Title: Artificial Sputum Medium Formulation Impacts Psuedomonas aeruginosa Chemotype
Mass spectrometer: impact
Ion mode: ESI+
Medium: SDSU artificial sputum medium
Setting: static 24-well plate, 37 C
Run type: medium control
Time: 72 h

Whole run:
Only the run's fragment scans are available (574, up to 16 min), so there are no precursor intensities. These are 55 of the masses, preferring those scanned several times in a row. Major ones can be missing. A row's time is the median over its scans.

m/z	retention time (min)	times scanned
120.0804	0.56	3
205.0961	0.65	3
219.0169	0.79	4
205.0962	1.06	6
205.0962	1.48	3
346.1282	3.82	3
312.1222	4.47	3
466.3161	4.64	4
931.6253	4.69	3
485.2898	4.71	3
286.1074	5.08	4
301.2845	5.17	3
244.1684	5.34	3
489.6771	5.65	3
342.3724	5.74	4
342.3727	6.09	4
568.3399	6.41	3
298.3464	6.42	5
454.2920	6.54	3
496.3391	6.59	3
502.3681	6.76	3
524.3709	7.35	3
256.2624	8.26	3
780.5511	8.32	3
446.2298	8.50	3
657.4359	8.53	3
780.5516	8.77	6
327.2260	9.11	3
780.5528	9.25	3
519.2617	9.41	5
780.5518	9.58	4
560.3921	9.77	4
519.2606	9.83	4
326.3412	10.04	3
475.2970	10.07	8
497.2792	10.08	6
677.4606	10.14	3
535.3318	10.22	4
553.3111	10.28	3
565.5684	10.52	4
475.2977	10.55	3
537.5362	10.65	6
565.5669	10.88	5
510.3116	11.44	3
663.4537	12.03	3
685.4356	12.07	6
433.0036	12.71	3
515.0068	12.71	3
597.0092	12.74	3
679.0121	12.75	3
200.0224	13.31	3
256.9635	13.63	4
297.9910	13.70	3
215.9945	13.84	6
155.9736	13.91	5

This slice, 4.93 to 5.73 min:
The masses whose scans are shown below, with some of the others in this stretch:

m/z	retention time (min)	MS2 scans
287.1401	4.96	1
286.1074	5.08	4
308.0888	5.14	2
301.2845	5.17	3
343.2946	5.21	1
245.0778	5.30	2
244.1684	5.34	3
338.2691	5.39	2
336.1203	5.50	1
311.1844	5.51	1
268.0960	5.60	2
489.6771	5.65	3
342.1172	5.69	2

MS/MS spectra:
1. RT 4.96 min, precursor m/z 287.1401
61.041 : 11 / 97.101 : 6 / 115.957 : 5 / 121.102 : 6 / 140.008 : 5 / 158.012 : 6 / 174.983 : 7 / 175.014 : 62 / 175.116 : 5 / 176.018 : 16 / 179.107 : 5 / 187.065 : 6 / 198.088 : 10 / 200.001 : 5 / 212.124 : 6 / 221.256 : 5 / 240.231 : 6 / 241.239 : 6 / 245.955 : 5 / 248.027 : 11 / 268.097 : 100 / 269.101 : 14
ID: No confident match or formula.

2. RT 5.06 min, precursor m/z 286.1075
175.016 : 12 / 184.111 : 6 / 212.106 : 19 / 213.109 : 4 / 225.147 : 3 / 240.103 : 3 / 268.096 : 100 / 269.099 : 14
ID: [M+H]+ of C16H15NO4, probably Coumarin 343, O=C(O)c1cc2cc3c4c(c2oc1=O)CCCN4CCC3. Likely class: Coumarins and derivatives.
Peaks: 268.096 C16H14NO3+ | 212.106 C14H14NO+ | 184.111 C13H14N+
Possible structures for C16H15NO4 [M+H]+ (probability): 82% Coumarin 343, O=C(O)c1cc2cc3c4c(c2oc1=O)CCCN4CCC3 | 18% other

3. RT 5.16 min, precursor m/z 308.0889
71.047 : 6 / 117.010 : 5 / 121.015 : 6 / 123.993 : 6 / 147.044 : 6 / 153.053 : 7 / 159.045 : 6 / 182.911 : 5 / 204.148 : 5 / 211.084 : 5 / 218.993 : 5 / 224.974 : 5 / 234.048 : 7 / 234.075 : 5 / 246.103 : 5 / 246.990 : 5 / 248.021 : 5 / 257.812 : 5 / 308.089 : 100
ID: Elutes with scan 2, and the two masses fit one molecule, C16H15NO4, as [M+H]+ there and [M+Na]+ here. So this ion is probably C16H15NNaO4+.

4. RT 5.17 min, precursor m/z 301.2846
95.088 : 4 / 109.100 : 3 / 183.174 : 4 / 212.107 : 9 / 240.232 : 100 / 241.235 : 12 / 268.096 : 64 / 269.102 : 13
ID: Tentatively lauramidopropyl dimethylamine oxide, CCCCCCCCCCCC(=O)NCCC[N+](C)(C)[O-] or a related isomer (C17H36N2O2, [M+H]+).
Peaks: 240.232 C15H30NO+

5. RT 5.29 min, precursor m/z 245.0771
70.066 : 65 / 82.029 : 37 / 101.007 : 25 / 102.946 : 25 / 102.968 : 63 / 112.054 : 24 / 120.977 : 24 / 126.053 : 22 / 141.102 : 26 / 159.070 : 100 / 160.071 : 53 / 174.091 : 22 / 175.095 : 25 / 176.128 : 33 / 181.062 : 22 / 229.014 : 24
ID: Precursor loses CH2O2 + H2O to 181.062.

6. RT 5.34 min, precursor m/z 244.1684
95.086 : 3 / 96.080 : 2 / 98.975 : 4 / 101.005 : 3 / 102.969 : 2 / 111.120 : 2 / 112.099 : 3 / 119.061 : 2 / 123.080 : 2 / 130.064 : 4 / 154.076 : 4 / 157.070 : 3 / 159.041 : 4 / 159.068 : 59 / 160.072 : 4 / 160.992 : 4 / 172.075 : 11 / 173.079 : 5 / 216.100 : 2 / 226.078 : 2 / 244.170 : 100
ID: C16H22NO+; most likely C16H21NO as [M+H]+. No structure assigned. A better scan would help confirm this.
Peaks: 244.170 precursor | 172.075 C11H10NO+ | 130.064 C9H8N+ | 96.080 C6H10N+ | 95.086 C7H11+
Possible structures for C16H21NO [M+H]+ (probability): 40% HHQ, CCCCCCCc1cc(=O)c2ccccc2[nH]1 | 20% 2-(5-methylhexyl)-1H-quinolin-4-one, CC(C)CCCCc1cc(=O)c2ccccc2[nH]1 | 40% other

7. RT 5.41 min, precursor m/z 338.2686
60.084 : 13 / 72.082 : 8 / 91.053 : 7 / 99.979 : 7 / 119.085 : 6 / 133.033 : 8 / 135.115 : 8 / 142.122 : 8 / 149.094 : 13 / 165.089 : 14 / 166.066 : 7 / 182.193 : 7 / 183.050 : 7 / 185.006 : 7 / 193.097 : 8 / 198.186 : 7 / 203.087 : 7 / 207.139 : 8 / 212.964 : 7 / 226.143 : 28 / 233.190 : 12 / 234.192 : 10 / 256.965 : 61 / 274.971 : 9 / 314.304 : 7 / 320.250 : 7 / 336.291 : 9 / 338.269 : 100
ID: Tentative composition C20H36NO3+.

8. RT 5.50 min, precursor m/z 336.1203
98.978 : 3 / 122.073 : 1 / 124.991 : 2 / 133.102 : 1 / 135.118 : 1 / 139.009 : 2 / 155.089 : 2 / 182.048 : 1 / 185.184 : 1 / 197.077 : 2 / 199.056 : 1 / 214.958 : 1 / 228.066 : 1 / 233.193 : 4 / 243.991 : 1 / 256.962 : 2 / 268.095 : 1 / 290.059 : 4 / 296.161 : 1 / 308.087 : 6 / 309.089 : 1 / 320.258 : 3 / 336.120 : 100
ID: Tentative composition C18H19NNaO4+. A better scan would help confirm this.

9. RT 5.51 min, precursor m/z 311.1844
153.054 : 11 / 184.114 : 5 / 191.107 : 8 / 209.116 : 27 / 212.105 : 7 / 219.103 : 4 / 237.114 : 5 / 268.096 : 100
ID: Tentative composition C17H27O5+. A better scan would help confirm this. Much of the strong signal is not assigned to this ion.

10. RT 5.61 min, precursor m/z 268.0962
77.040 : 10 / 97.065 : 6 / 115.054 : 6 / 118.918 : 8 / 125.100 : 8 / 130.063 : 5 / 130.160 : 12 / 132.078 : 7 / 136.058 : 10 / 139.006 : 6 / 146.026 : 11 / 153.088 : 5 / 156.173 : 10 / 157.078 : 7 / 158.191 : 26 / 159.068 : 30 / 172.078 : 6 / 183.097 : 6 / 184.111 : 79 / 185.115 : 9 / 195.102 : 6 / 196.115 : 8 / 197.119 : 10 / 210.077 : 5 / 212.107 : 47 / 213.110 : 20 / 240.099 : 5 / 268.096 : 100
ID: Tentative composition C16H14NO3+.
Peaks: 268.096 precursor | 212.107 C14H14NO+ | 184.111 C13H14N+ | 115.054 C9H7+ | 97.065 C6H9O+

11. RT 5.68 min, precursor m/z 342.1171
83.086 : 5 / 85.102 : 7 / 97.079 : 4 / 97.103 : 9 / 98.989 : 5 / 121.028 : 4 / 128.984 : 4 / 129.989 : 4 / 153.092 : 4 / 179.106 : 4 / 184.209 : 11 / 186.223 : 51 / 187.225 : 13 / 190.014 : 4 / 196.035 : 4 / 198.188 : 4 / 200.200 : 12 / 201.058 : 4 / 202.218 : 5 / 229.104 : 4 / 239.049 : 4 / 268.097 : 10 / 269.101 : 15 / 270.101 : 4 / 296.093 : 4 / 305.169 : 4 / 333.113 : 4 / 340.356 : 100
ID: Unknown.

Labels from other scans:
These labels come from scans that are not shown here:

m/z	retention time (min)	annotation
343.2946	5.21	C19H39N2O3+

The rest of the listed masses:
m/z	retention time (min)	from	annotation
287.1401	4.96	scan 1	no label
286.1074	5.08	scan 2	likely Coumarin 343, C16H15NO4 [M+H]+, usually a lab contaminant
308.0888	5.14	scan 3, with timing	probably [M+Na]+ of the molecule that gives 286.1074 (likely Coumarin 343), usually a lab contaminant
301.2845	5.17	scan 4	tentatively lauramidopropyl dimethylamine oxide or an isomer, C17H36N2O2 [M+H]+, usually a lab contaminant
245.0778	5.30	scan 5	no label
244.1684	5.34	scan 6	probably C16H21NO [M+H]+
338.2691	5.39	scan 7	tentatively C20H36NO3+
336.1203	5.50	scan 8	tentatively C18H19NNaO4+
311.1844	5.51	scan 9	tentatively C17H27O5+ (the spectrum may be mixed)
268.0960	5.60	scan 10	tentatively C16H14NO3+
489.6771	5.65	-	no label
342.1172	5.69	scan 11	no label

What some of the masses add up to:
- At 5.08 min, 2 masses probably come from one molecule, likely Coumarin 343 (C16H15NO4), usually a lab contaminant: 286.1074 [M+H]+ and 308.0888 [M+Na]+.